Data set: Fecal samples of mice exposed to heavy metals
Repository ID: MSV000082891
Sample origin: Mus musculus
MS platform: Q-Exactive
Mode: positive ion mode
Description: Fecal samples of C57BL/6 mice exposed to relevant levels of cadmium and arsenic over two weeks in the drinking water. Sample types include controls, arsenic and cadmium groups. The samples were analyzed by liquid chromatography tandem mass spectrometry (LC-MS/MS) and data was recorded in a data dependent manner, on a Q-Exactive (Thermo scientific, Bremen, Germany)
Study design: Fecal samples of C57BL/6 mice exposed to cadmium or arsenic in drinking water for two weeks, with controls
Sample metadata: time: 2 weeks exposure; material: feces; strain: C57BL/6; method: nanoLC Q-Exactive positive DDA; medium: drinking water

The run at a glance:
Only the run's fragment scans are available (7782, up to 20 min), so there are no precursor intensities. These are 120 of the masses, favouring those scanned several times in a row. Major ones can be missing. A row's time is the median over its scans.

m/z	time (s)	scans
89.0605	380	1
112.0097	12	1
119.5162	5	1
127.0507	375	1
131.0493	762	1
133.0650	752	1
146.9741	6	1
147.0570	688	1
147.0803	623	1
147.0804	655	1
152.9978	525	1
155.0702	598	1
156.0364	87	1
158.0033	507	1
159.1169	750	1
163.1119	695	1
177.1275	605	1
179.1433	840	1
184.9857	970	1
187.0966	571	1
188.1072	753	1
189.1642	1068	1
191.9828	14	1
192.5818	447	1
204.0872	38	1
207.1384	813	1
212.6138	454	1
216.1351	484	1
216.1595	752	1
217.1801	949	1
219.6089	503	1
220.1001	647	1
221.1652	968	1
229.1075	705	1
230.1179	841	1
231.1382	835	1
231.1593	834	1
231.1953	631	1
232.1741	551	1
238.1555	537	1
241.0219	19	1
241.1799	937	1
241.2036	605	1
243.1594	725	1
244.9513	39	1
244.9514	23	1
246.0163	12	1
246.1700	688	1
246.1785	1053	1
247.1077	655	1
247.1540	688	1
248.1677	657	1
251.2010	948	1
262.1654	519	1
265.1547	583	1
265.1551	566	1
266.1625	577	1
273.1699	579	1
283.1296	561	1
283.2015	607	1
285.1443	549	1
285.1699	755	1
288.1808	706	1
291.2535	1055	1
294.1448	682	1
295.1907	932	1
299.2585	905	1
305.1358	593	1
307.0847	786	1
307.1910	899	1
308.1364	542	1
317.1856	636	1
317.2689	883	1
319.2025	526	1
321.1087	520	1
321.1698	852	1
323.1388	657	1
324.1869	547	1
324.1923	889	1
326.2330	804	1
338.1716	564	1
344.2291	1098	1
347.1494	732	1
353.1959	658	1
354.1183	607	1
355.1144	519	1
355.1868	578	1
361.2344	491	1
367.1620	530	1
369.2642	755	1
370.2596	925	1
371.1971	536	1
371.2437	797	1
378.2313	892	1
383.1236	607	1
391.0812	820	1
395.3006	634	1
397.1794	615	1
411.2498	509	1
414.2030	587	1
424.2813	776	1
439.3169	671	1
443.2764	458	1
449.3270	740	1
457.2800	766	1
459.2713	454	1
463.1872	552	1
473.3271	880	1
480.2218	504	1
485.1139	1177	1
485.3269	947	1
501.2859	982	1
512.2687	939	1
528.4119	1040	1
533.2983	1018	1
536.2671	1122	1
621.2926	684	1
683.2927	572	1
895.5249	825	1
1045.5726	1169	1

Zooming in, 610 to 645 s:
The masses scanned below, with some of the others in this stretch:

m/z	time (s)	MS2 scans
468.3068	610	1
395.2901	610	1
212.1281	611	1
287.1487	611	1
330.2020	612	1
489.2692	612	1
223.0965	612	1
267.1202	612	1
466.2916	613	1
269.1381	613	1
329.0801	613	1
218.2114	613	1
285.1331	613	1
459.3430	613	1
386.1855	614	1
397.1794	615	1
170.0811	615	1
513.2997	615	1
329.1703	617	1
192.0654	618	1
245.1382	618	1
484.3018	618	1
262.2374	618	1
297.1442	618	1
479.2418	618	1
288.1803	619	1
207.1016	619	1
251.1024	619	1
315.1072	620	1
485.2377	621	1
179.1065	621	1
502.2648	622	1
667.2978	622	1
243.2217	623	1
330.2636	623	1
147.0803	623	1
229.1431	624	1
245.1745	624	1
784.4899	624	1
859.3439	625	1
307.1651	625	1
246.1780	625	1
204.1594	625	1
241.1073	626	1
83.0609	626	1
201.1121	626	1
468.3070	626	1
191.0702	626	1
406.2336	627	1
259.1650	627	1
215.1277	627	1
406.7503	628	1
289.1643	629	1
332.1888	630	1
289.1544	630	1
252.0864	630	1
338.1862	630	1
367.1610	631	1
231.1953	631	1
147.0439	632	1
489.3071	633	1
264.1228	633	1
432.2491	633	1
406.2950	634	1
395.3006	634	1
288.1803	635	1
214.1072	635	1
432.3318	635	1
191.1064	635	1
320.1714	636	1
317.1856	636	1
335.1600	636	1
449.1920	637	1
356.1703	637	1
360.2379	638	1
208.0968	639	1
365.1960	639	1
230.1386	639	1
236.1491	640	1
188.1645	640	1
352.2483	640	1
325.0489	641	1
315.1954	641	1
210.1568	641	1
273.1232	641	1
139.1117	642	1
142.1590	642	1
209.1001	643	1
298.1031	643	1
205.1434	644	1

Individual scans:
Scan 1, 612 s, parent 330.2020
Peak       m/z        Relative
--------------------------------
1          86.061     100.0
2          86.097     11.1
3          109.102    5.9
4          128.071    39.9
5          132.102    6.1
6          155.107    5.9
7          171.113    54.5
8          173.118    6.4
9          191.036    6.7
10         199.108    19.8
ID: Small ions: 109.102 C8H13+, 86.097 C5H12N+, 86.061 C4H8NO+. Candidate ion formulas, none certain: C15H28N3O5+ 0.14.

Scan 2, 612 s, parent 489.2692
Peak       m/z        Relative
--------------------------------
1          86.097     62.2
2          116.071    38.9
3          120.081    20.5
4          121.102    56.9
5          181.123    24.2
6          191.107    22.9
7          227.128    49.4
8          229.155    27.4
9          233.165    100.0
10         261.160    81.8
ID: Small ions: 121.102 C9H13+, 120.081 C8H10N+, 116.071 C5H10NO2+, 86.097 C5H12N+. Commonly read as 120.081 (phenylalanine immonium), 86.097 (leucine or isoleucine immonium), though other structures fit.

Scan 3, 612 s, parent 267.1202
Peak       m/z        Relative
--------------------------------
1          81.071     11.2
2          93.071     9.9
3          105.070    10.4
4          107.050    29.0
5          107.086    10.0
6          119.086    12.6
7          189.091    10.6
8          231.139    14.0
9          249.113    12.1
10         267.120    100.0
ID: Small ions: 107.086 C8H11+, 105.070 C8H9+, 93.071 C7H9+, 81.071 C6H9+.

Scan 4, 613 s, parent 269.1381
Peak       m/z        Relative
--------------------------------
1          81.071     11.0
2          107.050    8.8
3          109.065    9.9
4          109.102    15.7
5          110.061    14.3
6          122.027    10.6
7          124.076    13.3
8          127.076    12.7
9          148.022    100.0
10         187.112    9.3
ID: Ion formula C14H21O5+; adduct and structure open. A better scan would help confirm this. Much of the strong signal is not assigned to this ion.

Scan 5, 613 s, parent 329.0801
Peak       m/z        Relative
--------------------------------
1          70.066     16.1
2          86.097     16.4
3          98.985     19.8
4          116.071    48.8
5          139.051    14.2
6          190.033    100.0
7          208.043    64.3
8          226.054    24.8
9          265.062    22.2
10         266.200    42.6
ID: Small ions: 139.051 C6H7N2O2+, 116.071 C5H10NO2+, 86.097 C5H12N+, 70.066 C4H8N+. Commonly read as 86.097 (leucine or isoleucine immonium), 70.066 (proline immonium), though other structures fit. Candidate ion formulas, none certain: C13H17N2O6S+ 0.70. Top candidate: [M+H]+ of C13H16N2O6S.

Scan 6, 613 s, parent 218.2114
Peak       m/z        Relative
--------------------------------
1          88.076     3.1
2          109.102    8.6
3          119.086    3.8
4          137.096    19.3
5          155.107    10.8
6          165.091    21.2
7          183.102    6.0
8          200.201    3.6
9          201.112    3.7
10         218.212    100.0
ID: Losses from the precursor: H2O to 200.201. Best ion formula, uncertain: C12H28NO2+. The call may need more than this one scan.

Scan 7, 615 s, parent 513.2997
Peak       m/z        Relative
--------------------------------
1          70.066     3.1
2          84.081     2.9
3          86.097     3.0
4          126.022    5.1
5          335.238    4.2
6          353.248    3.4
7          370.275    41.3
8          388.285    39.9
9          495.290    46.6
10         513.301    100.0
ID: Losses from the precursor: H2O to 495.290. Likely formula C26H44N2O6S ([M+H]+, ion C26H45N2O6S+).

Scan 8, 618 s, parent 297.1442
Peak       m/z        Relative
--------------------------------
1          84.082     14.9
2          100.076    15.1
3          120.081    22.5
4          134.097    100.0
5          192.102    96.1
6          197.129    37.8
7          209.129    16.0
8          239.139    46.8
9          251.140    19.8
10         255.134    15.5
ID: Losses from the precursor: C2H2O to 255.134, CH2O2 to 251.140. Best ion formula, uncertain: C14H21N2O5+. A better scan would help confirm this.

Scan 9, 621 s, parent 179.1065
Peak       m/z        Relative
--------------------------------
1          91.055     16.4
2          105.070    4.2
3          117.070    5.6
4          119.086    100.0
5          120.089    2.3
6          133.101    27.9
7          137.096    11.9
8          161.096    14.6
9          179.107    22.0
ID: Level 3: related to the [M+H-H2O]+ ion of 3-hydroxy-4,6-nonadienoic acid, CCC=CC=CC(O)CC(=O)O, with +C2H2 (+26.0157 Da). That gives C11H15O2+. Probably C2H2 more (two carbons and a double bond); the site is not known. The link is tentative.

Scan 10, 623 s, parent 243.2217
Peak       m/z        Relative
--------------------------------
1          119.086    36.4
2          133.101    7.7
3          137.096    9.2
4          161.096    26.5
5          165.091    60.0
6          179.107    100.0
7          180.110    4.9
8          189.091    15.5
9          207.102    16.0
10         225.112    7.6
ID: No confident match or formula.

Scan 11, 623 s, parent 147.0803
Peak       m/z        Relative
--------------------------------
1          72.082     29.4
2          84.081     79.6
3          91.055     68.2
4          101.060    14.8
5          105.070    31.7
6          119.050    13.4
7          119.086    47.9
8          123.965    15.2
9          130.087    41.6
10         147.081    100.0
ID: Losses from the precursor: CO to 119.086, C2H4 to 119.050, C2H2O to 105.070. Small ions: 119.086 C9H11+, 105.070 C8H9+, 91.055 C7H7+, 84.081 C5H10N+, 72.082 C4H10N+. Commonly read as 91.055 (benzyl or tropylium), 84.081 (lysine or pipecolate immonium), though other structures fit.

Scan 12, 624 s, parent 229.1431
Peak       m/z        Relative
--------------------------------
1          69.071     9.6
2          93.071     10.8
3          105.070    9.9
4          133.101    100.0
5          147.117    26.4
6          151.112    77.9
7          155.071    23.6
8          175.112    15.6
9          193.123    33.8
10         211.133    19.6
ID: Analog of 12-hydroxyjasmonic acid (O=C(O)CC1CCC(=O)C1CC=CCCO); mass difference +2.0157, +H2. Formula C12H20O4, [M+H]+. The link is tentative.

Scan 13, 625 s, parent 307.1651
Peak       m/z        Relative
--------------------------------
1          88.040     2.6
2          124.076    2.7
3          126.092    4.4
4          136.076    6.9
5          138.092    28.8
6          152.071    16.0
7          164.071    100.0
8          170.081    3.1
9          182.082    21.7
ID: Ion formula C16H23N2O4+; adduct and structure open.

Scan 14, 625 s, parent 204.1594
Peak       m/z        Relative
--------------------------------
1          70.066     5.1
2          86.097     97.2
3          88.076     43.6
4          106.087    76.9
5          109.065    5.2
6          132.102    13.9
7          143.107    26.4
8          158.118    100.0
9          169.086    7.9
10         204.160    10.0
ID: Ion formula C10H22NO3+; adduct and structure open.

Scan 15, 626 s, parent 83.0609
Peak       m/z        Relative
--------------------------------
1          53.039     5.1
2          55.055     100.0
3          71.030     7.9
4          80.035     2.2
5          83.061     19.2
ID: Likely formula C4H6N2 ([M+H]+, ion C4H7N2+).

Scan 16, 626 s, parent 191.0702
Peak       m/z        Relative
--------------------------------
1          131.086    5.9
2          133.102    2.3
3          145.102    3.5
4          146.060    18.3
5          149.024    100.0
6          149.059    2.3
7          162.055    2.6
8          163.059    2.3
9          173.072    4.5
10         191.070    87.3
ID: Losses from the precursor: C3H6 to 149.024. Best ion formula, uncertain: C11H11O3+. A better scan would help confirm this.

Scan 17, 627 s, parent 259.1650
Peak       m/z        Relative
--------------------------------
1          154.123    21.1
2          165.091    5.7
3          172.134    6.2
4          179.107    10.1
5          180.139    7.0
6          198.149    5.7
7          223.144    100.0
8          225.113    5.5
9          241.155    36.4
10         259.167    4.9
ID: Likely formula C12H22N2O4 ([M+H]+, ion C12H23N2O4+). Likely class: Fatty Acyls.

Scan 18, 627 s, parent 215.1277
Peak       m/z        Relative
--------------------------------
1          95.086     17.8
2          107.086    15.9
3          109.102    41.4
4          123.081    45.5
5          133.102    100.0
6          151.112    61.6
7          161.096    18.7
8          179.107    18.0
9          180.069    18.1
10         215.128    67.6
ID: Losses from the precursor: 2 H2O to 179.107, 3 H2O to 161.096, CH2O2 + H2O to 151.112. Tentatively the lipid FA 11:2;O2 (C11H18O4, [M+H]+).

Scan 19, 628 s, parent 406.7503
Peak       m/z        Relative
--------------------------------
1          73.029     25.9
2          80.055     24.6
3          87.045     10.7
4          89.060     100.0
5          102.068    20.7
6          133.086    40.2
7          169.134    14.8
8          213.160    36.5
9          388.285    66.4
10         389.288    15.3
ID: Small ions: 89.060 C4H9O2+, 87.045 C4H7O2+, 73.029 C3H5O2+. Commonly read as 89.060 (polyethylene glycol unit), though other structures fit.

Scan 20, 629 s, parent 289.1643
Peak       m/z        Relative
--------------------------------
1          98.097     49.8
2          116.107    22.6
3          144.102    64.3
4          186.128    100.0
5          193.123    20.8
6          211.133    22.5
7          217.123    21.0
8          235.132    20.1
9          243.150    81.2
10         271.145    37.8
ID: Ion formula C14H25O6+; adduct and structure open. A better scan would help confirm this. Much of the strong signal is not assigned to this ion.

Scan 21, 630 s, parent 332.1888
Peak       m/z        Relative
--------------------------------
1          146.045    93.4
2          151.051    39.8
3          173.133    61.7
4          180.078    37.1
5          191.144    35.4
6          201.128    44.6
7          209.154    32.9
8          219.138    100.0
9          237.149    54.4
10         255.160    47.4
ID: Ion formula C16H30NO4S+; adduct and structure open.

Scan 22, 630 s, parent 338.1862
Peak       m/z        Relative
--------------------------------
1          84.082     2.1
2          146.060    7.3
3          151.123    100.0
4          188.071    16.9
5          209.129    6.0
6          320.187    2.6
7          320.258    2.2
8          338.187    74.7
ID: Small ions: 151.123 C9H15N2+. Candidate ion formulas, none certain: C20H24N3O2+ 0.53. Top candidate: [M+H]+ of C20H23N3O2.

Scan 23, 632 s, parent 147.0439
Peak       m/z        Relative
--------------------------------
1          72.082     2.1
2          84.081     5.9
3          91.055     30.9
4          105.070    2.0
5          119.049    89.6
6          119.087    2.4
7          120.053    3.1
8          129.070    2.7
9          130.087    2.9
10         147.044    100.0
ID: Ion formula C9H7O2+; adduct and structure open.

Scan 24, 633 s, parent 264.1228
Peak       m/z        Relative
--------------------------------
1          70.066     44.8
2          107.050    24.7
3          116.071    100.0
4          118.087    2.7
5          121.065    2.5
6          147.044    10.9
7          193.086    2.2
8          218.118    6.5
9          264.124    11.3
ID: Likely formula C14H17NO4 ([M+H]+, ion C14H18NO4+). Likely class: Carboxylic acids and derivatives.
Chance of each structure for C14H17NO4 [M+H]+: O=C(O)C1CCCN1C(=O)CCc1ccc(O)cc1 (in silico), p=20%; none of these, p=80%

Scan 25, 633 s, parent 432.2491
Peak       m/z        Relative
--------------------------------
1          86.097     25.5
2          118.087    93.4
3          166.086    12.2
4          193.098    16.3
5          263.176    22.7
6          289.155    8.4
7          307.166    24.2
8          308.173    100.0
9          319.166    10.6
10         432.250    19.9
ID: Small ions: 118.087 C5H12NO2+, 86.097 C5H12N+. Commonly read as 86.097 (leucine or isoleucine immonium), though other structures fit. Candidate ion formulas, none certain: C23H34N3O5+ 0.75. Top candidate: [M+H]+ of C23H33N3O5.

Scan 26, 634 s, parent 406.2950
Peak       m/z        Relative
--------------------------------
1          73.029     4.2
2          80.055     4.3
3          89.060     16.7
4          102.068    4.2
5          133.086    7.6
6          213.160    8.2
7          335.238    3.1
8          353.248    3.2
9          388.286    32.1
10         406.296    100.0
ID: Losses from the precursor: H2O to 388.286. Best ion formula, uncertain: C24H40NO4+. A better scan would help confirm this.

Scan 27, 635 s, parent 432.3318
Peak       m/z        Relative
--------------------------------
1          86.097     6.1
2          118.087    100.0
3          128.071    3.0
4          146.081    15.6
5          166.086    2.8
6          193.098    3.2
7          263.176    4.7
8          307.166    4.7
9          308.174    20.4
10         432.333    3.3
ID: Small ions: 146.081 C6H12NO3+, 118.087 C5H12NO2+, 86.097 C5H12N+. Candidate ion formulas, none certain: C23H46NO6+ 0.59.

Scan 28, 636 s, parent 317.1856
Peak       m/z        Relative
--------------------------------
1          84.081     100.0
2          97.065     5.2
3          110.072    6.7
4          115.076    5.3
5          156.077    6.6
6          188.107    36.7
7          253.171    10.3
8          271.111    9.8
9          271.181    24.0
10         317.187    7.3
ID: Losses from the precursor: CH2O2 to 271.181, CH2O2 + H2O to 253.171. Small ions: 115.076 C6H11O2+, 97.065 C6H9O+, 84.081 C5H10N+. Commonly read as 84.081 (lysine or pipecolate immonium), though other structures fit. Candidate ion formulas, none certain: C18H25N2O3+ 0.81. Top candidate: [M+H]+ of C18H24N2O3.

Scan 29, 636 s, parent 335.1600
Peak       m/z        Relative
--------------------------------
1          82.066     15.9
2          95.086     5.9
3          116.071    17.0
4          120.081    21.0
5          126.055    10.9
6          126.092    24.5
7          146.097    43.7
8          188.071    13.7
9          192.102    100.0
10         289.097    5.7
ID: Likely formula C17H22N2O5 ([M+H]+, ion C17H23N2O5+). Likely class: Carboxylic acids and derivatives.
Chance of each structure for C17H22N2O5 [M+H]+: CC(NC(Cc1ccccc1)C(=O)O)C(=O)N1CCCC1C(=O)O (in silico), p=12%; none of these, p=88%

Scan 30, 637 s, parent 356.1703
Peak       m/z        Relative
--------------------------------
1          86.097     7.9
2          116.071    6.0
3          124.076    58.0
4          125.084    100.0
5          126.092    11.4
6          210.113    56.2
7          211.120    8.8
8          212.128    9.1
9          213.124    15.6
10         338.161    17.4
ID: Ion formula C17H26NO7+; adduct and structure open.

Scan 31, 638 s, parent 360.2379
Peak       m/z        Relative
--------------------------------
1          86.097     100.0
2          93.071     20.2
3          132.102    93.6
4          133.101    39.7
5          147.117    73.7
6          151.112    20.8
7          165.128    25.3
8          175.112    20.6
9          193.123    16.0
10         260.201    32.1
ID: Likely formula C18H33NO6 ([M+H]+, ion C18H34NO6+). Likely class: Carboxylic acids and derivatives.

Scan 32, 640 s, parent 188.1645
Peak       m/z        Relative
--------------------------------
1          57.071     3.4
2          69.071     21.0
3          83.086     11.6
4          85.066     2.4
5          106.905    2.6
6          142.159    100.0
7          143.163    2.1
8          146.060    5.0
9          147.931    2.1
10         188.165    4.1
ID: Losses from the precursor: CH2O2 to 142.159. Tentatively 2-Aminodecanoic acid, CCCCCCCCC(N)C(=O)O or a related isomer (C10H21NO2, [M+H]+). Likely class: Carboxylic acids and derivatives.
Chance of each structure for C10H21NO2 [M+H]+: 2-Aminodecanoic acid, CCCCCCCCC(N)C(=O)O, p=39%; 2-amino-8-methylnonanoic acid, CC(C)CCCCCC(N)C(=O)O, p=3%; none of these, p=58%

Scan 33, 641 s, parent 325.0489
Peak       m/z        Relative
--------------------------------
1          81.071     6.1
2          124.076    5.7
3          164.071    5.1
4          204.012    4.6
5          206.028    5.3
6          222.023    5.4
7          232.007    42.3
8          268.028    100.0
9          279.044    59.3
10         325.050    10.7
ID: Best formula C13H12N2O6S as [M+H]+; not identified further.

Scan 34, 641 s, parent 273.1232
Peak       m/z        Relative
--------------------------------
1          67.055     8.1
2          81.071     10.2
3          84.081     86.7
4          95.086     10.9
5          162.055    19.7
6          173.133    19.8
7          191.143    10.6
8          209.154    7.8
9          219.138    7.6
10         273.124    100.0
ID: Likely formula C15H16N2O3 ([M+H]+, ion C15H17N2O3+).

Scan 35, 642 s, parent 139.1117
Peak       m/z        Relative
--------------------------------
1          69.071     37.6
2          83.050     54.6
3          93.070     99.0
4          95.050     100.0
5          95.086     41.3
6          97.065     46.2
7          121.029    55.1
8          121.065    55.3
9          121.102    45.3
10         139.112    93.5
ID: Losses from the precursor: H2O to 121.102, C3H6 to 97.065, C2H6O to 93.070, C4H8 to 83.050. Likely formula C9H14O ([M+H]+, ion C9H15O+).

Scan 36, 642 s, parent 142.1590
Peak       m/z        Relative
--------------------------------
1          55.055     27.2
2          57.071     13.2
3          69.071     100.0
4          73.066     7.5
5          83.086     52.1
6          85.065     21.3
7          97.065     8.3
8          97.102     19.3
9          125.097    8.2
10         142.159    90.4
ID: Ion formula C9H20N+; adduct and structure open. Possibly formed in the source.

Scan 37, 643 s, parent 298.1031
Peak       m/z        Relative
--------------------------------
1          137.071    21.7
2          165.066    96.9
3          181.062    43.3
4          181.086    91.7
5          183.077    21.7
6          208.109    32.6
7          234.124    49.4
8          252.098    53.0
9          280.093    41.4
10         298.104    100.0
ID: Likely formula C12H15N3O6 ([M+H]+, ion C12H16N3O6+).

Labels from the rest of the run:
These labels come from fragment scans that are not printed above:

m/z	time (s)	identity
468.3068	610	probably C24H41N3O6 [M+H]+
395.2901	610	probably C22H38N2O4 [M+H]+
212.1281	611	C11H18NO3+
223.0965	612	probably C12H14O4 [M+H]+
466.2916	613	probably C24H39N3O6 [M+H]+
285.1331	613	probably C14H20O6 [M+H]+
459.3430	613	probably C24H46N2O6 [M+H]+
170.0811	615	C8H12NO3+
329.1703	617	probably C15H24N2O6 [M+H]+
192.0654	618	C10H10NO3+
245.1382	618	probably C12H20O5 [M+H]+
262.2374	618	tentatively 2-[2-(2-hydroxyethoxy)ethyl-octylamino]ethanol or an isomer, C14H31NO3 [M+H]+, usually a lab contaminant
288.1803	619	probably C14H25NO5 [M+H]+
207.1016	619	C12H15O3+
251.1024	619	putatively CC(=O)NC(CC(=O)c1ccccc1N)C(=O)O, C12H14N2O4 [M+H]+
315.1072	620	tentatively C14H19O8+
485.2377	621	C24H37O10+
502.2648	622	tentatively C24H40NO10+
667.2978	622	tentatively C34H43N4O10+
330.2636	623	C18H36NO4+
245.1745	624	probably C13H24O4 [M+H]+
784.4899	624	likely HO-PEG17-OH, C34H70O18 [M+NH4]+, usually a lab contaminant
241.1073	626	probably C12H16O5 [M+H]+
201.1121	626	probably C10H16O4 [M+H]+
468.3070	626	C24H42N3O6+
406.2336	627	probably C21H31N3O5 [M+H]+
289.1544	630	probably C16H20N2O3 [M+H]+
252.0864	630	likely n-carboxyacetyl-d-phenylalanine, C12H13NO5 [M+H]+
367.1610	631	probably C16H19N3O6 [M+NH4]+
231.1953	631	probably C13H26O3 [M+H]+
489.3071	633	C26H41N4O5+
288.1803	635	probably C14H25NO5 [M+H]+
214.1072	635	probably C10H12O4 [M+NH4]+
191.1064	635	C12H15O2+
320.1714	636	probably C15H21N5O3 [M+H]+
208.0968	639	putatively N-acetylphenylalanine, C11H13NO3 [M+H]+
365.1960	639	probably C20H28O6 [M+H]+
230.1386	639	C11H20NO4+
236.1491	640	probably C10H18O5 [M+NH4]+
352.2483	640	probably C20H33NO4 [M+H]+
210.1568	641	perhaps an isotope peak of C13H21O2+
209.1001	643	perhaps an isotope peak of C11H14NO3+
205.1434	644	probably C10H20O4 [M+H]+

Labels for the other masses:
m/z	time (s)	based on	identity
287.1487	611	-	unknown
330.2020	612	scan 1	unknown
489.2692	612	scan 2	unknown
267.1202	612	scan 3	unknown
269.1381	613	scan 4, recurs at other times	probably C14H21O5+ (the spectrum may be mixed) (perhaps background, or a peak's tail)
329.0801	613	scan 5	unknown
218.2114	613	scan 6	tentatively C12H28NO2+
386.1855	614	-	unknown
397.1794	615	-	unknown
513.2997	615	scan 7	probably C26H44N2O6S [M+H]+
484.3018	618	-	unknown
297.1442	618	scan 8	tentatively C14H21N2O5+
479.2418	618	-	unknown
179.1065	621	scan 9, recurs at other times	C11H15O2+ (perhaps background, or a peak's tail)
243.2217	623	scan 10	unknown
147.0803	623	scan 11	unknown
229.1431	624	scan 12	probably C12H20O4 [M+H]+
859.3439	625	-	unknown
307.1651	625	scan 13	C16H23N2O4+
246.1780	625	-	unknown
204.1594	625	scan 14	C10H22NO3+
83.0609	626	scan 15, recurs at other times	probably C4H6N2 [M+H]+ (perhaps background, or a peak's tail)
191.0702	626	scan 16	tentatively C11H11O3+
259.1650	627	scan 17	probably C12H22N2O4 [M+H]+
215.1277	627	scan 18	tentatively FA 11:2;O2, C11H18O4 [M+H]+
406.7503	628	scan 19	unknown
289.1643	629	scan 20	probably C14H25O6+ (the spectrum may be mixed)
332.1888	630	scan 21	C16H30NO4S+
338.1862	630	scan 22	unknown
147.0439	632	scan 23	C9H7O2+
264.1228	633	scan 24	probably C14H17NO4 [M+H]+
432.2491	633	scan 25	unknown
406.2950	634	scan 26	tentatively C24H40NO4+
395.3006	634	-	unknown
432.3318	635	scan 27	unknown
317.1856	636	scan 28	unknown
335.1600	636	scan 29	probably C17H22N2O5 [M+H]+
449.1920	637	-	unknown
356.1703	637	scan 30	C17H26NO7+
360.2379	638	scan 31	probably C18H33NO6 [M+H]+
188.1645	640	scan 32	tentatively 2-Aminodecanoic acid or an isomer, C10H21NO2 [M+H]+
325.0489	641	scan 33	probably C13H12N2O6S [M+H]+
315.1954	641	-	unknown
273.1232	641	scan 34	probably C15H16N2O3 [M+H]+
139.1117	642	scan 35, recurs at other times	probably C9H14O [M+H]+ (perhaps background, or a peak's tail)
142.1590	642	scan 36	C9H20N+
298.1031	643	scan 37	probably C12H15N3O6 [M+H]+